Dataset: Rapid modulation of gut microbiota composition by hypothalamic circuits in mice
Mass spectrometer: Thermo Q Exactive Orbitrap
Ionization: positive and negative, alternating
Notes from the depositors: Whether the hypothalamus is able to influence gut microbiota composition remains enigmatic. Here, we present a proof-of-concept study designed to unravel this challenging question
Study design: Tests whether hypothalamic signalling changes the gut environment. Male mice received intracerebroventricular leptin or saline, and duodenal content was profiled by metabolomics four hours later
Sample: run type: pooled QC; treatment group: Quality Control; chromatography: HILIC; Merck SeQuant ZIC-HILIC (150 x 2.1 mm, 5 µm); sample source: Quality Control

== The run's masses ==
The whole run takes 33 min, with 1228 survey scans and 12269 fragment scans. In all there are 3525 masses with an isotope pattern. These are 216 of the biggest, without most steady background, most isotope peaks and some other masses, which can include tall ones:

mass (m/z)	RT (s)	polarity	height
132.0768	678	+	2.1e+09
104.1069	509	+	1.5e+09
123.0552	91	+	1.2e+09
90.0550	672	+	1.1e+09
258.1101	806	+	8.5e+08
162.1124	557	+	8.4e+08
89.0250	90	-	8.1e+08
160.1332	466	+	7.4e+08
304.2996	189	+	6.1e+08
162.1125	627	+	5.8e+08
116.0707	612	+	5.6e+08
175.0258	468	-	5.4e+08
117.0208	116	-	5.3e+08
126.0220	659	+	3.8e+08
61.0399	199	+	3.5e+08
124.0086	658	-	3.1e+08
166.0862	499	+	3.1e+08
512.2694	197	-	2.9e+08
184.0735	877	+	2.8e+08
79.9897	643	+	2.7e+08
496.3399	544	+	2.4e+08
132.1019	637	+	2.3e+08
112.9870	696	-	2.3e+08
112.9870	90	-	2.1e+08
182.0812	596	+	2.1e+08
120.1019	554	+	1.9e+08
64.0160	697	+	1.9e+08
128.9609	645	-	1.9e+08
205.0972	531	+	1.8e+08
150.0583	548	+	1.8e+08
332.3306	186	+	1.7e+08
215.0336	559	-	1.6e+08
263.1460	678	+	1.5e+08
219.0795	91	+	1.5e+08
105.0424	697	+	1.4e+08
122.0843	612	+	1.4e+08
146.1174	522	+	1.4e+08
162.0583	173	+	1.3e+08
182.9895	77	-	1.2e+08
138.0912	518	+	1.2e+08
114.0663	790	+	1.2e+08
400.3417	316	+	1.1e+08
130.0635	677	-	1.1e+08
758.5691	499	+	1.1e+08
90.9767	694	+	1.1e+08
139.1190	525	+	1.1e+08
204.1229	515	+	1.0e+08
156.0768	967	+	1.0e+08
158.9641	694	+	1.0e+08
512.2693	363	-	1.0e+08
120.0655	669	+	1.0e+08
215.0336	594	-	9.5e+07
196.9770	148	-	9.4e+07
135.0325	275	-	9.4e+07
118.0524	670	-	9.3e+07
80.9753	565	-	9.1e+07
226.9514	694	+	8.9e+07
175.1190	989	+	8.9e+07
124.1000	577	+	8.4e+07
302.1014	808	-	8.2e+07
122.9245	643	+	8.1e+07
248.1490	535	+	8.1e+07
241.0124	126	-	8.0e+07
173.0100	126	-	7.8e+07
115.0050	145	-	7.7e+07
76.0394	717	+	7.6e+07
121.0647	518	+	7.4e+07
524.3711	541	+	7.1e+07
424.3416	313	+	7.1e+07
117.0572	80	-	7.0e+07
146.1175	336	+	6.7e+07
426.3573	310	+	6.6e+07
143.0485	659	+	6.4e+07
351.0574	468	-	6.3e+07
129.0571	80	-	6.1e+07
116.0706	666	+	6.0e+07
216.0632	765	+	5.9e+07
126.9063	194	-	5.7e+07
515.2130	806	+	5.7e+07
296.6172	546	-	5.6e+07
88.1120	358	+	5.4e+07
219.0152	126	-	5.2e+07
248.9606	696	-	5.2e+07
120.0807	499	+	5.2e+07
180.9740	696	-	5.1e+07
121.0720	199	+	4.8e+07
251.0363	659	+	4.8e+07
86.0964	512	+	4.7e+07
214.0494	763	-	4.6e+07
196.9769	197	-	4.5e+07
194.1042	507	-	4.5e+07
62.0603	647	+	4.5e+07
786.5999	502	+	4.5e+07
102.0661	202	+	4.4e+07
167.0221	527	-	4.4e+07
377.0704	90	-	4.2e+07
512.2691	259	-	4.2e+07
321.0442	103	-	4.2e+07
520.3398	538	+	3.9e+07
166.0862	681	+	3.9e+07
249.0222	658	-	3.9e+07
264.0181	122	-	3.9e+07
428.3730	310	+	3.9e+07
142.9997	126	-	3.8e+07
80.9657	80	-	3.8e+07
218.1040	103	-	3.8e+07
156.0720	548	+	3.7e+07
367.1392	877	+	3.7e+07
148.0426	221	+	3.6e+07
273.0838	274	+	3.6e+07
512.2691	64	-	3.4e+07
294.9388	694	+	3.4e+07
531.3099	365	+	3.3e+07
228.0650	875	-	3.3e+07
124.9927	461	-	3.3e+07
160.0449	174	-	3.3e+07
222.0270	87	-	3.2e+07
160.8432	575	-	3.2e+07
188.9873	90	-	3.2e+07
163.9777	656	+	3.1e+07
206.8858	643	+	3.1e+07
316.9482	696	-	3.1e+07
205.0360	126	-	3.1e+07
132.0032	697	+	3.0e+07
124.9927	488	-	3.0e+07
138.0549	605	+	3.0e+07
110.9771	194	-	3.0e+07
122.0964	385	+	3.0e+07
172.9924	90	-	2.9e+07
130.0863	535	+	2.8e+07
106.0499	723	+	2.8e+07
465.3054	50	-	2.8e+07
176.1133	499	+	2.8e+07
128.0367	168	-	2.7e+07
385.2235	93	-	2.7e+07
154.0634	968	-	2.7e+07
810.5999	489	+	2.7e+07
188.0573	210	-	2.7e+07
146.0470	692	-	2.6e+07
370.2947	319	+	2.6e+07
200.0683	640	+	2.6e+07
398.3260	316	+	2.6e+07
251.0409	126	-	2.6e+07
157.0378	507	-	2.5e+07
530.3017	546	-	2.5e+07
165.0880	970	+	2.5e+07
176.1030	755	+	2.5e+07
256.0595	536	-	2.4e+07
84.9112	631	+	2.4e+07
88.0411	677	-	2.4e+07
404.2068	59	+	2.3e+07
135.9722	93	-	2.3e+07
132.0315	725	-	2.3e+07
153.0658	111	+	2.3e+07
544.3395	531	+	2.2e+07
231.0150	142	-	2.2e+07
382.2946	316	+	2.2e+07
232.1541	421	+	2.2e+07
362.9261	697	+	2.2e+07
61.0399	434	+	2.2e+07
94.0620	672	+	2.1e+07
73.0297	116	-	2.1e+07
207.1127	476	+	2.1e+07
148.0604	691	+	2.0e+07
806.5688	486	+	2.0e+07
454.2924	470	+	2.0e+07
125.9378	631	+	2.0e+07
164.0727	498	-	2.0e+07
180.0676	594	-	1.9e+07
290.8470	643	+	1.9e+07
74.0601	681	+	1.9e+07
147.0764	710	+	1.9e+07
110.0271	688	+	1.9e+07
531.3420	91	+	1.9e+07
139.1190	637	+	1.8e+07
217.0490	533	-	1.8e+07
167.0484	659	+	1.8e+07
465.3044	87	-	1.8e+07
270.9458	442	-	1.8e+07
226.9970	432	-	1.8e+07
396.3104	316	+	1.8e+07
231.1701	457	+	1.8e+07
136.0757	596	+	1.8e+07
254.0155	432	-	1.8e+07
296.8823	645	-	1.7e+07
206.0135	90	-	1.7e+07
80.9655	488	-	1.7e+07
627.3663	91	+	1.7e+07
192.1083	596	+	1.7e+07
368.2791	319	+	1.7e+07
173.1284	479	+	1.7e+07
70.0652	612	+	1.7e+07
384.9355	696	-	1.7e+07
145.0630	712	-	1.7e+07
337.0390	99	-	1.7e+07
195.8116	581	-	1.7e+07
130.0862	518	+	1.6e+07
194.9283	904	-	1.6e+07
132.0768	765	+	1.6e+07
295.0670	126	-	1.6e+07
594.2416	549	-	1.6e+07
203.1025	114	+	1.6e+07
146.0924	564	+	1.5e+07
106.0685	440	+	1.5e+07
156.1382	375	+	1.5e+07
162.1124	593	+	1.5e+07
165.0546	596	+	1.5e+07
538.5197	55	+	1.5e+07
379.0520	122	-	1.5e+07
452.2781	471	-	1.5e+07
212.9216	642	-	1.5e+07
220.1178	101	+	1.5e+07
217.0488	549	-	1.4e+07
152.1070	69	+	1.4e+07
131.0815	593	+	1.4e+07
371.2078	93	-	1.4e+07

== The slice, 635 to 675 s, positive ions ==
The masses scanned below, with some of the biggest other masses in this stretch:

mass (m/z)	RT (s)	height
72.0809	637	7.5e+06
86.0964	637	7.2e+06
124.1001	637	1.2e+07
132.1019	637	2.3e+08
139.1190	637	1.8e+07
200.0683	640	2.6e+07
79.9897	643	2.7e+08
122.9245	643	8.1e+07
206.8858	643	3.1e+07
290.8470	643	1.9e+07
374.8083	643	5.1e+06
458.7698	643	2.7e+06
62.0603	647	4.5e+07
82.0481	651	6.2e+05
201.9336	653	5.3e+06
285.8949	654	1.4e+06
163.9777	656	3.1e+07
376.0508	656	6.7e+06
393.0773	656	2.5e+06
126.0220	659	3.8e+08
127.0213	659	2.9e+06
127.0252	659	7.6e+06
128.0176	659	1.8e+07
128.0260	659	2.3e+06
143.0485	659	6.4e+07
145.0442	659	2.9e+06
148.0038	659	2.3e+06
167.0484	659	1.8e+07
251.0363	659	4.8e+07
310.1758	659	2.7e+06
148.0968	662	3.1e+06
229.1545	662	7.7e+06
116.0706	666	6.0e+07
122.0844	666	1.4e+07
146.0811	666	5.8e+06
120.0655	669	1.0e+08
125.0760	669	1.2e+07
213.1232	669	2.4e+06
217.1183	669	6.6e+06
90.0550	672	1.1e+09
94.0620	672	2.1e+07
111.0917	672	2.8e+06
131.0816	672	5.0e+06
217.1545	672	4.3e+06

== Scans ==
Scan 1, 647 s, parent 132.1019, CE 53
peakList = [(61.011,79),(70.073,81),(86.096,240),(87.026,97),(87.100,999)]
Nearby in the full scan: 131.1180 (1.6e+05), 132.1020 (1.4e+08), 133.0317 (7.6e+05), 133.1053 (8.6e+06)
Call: Ion C6H14NO2+, likely [M+H]+ of C6H13NO2; structure open. Some main peaks are unassigned, so the spectrum may be mixed.

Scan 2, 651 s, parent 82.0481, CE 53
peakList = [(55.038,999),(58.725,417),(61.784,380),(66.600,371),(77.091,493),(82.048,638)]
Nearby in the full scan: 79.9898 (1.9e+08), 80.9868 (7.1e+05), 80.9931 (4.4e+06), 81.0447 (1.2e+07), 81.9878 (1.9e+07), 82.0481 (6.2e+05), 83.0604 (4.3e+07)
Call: Ion formula C4H5N2+; adduct and structure open. What was isolated is the M+1 isotope of that ion. The spectrum may be mixed.

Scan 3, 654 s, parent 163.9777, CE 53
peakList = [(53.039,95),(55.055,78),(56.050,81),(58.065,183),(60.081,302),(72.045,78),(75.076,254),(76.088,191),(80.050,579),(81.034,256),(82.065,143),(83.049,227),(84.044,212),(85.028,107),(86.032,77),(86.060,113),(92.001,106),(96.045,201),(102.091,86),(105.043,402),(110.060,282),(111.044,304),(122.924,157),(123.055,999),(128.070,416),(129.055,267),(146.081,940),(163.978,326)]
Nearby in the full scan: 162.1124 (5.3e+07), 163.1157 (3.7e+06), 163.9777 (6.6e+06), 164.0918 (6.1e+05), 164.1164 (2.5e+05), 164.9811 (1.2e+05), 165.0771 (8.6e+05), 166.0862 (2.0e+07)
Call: Ion formula C2H7KNO3S+; adduct and structure open. This ion alone may not settle the call. Some main peaks are unassigned, so the spectrum may be mixed.

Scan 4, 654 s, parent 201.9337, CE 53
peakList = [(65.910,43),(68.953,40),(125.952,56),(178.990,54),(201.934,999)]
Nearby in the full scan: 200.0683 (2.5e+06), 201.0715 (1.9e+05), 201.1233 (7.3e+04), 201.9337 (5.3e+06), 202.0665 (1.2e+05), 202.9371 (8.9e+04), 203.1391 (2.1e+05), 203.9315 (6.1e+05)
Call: Reads as inorganic or metal-containing ion. Estimated probability 0.65.

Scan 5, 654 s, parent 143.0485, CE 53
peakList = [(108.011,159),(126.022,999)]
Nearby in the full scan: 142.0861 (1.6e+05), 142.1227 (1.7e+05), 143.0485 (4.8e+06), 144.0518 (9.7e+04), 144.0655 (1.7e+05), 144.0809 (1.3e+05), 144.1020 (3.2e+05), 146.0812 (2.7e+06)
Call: [M+NH4]+ of C2H7NO3S, probably Taurine, NCCS(=O)(=O)O. Estimated probability 0.78.
Structure candidates for C2H7NO3S [M+NH4]+, most likely first:
  Taurine, NCCS(=O)(=O)O: 0.78
  other: 0.22
Peak assignments:
  126.022 = C2H8NO3S+ (NH3 lost)
  108.011 = C2H6NO2S+ (H2O + NH3 lost)

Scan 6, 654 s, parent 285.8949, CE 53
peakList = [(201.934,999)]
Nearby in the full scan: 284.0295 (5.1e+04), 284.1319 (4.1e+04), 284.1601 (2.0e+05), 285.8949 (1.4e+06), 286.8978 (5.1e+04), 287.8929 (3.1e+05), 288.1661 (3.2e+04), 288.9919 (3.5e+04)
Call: Reads as inorganic or metal-containing ion. Estimated probability 0.65.

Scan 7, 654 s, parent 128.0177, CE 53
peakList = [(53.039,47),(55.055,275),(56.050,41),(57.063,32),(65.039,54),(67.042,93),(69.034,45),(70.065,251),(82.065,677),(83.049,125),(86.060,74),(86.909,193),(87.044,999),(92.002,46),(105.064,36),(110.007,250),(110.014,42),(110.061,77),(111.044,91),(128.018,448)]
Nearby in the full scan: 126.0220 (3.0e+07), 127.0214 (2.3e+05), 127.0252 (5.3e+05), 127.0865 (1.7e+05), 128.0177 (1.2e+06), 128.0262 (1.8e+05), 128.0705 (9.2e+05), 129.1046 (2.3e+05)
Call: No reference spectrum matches. No formula scored well. Fragments with one fitting formula: 65.039 C5H5+. The spectrum may be mixed.

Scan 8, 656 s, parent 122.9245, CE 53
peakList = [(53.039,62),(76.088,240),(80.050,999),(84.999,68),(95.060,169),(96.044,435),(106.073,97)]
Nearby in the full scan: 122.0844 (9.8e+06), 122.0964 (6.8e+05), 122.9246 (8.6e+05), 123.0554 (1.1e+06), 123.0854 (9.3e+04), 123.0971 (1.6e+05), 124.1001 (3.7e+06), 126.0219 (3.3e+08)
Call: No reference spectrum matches. No formula scored well. The spectrum may be mixed.

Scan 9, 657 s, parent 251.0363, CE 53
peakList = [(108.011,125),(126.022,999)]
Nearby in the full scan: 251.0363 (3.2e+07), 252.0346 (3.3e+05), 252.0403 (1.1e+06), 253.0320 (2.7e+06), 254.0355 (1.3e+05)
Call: Elutes with scan 5, and the two masses fit one molecule, C2H7NO3S, as [M+NH4]+ there and [2M+H]+ here. So this ion is probably C4H15N2O6S2+.
Peak assignments:
  126.022 = C2H8NO3S+
  108.011 = C2H6NO2S+

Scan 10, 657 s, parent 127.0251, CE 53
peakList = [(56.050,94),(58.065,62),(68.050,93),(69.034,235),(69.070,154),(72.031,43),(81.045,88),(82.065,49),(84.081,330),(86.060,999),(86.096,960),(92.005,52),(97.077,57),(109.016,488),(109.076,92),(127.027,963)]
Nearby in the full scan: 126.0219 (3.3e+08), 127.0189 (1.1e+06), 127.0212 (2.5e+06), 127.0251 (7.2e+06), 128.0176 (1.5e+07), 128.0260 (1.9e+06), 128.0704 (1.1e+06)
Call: Ion formula probably C2H8NO3S+. What was isolated is the M+1 isotope of that ion.

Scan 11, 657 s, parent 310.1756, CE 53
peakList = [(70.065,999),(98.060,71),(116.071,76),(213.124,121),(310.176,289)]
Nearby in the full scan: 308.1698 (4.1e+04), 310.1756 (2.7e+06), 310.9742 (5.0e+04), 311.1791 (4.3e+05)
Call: [M+H]+ of C15H23N3O4; probably Pro-Pro-Pro, O=C(O)C1CCCN1C(=O)C1CCCN1C(=O)C1CCCN1 or a near isomer. Estimated probability 0.79. Likely class: Polypeptides.
Peak assignments:
  310.176 = C15H24N3O4+ precursor
  213.124 = C10H17N2O3+ (C5H7NO lost)
  116.071 = C5H10NO2+
  98.060 = C5H8NO+
  70.065 = C4H8N+

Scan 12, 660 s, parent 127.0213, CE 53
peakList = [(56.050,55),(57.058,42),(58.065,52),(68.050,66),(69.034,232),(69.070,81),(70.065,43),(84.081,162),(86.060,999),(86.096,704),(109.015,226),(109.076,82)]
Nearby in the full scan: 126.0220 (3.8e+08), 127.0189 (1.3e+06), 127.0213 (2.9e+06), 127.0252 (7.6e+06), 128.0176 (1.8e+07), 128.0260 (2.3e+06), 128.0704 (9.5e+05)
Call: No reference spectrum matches. No formula scored well. Fragments with one fitting formula: 69.034 C4H5O+. The spectrum may be mixed.

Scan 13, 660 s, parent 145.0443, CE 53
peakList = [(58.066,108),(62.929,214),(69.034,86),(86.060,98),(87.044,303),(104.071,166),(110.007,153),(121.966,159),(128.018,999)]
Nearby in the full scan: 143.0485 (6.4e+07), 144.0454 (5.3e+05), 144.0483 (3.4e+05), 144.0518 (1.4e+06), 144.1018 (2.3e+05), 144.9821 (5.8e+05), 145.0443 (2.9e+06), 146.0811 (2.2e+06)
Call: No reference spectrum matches. No formula scored well. Mass differences fit NH3 to 128.018, H2O + NH3 to 110.007. Fragments with one fitting formula: 86.060 C4H8NO+, 69.034 C4H5O+, 58.066 C3H8N+.

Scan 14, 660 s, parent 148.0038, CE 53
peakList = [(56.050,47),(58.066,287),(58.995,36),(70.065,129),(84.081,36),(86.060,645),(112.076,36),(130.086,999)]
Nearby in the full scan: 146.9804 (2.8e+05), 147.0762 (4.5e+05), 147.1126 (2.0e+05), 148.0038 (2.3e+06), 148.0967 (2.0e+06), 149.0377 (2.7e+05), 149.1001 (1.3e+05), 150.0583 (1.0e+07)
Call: Appears at about the same time as scan 5, and the two masses fit one molecule, C2H7NO3S, as [M+NH4]+ there and [M+Na]+ here. Going by this scan only: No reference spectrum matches. No formula scored well.

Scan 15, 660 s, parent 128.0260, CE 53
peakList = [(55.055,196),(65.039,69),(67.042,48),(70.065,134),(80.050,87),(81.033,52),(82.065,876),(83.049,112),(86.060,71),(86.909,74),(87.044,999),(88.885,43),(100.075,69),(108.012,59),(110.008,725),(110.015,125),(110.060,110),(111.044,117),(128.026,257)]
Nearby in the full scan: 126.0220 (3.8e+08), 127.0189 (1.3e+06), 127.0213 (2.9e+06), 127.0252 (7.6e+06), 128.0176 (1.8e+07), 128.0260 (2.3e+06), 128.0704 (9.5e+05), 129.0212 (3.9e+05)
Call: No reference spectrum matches. No formula scored well. Fragments with one fitting formula: 80.050 C5H6N+, 65.039 C5H5+. The spectrum may be mixed.

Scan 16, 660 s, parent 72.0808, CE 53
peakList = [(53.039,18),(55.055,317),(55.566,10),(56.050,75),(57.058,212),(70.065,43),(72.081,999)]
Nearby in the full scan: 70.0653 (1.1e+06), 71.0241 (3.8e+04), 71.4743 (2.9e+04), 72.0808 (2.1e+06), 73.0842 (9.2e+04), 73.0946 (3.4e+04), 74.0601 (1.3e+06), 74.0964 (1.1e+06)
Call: Ion formula C4H10N+; adduct and structure open. Estimated probability 1.00.
Peak assignments:
  72.081 = C4H10N+ precursor
  56.050 = C3H6N+ (CH4 lost)
  55.055 = C4H7+ (NH3 lost)

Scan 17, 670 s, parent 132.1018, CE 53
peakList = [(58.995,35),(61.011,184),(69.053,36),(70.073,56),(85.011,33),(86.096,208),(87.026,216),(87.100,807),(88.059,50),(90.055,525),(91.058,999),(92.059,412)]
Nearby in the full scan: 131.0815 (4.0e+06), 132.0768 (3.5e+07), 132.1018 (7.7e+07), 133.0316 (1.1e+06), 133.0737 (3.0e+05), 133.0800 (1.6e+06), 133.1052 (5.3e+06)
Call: Ion C6H14NO2+, likely [M+H]+ of C6H13NO2; structure open. Some main peaks are unassigned, so the spectrum may be mixed.

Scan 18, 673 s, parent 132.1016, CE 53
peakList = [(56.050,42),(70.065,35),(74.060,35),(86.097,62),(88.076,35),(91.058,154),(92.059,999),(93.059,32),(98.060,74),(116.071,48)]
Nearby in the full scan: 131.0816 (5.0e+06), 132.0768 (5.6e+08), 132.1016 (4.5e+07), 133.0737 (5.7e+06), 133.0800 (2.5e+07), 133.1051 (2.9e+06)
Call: Ion formula C6H14NO2+; adduct and structure open. A better scan would help confirm this. Some main peaks are unassigned, so the spectrum may be mixed. The spectrum may be mixed.

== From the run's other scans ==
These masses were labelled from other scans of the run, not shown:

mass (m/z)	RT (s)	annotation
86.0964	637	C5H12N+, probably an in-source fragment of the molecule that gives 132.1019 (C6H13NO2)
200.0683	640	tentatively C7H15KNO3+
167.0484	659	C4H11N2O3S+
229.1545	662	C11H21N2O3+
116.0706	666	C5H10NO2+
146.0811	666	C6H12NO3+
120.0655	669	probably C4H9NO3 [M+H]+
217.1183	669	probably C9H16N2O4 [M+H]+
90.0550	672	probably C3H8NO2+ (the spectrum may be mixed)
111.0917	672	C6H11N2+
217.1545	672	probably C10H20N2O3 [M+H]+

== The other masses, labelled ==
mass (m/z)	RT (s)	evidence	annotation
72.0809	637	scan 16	C4H10N+
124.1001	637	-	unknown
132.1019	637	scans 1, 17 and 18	probably C6H13NO2 [M+H]+ (the spectrum may be mixed)
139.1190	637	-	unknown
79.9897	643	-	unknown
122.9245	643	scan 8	unknown
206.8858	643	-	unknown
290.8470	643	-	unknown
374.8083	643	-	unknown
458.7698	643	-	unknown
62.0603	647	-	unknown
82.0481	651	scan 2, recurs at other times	perhaps an isotope peak of C4H5N2+ (perhaps background, or a peak's tail)
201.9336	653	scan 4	probably an inorganic or metal-containing ion
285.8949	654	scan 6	probably an inorganic or metal-containing ion
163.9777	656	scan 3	probably C2H7KNO3S+ (the spectrum may be mixed)
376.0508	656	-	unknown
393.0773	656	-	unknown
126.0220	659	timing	probably [M+H]+ of the molecule that gives 143.0485 (likely Taurine)
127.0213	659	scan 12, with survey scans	probably an isotope peak of 126.0220
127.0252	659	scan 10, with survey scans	probably an isotope peak of 126.0220
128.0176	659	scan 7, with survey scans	probably an isotope peak of 126.0220
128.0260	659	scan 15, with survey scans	probably an isotope peak of 126.0220
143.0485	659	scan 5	likely Taurine, C2H7NO3S [M+NH4]+
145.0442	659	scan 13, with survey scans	probably an isotope peak of 143.0485
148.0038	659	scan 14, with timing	probably [M+Na]+ of the molecule that gives 143.0485 (likely Taurine)
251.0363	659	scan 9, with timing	probably [2M+H]+ of the molecule that gives 143.0485 (likely Taurine)
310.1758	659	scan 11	likely Pro-Pro-Pro or an isomer, C15H23N3O4 [M+H]+
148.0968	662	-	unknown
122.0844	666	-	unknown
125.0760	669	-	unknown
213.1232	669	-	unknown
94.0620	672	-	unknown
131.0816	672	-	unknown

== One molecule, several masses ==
- At 637 s, 2 masses probably come from one molecule, C6H13NO2: 132.1019 [M+H]+ and 86.0964 fragment.
- At 659 s, 4 masses probably come from one molecule, likely Taurine (C2H7NO3S): 143.0485 [M+NH4]+, 126.0220 [M+H]+, 148.0038 [M+Na]+ and 251.0363 [2M+H]+.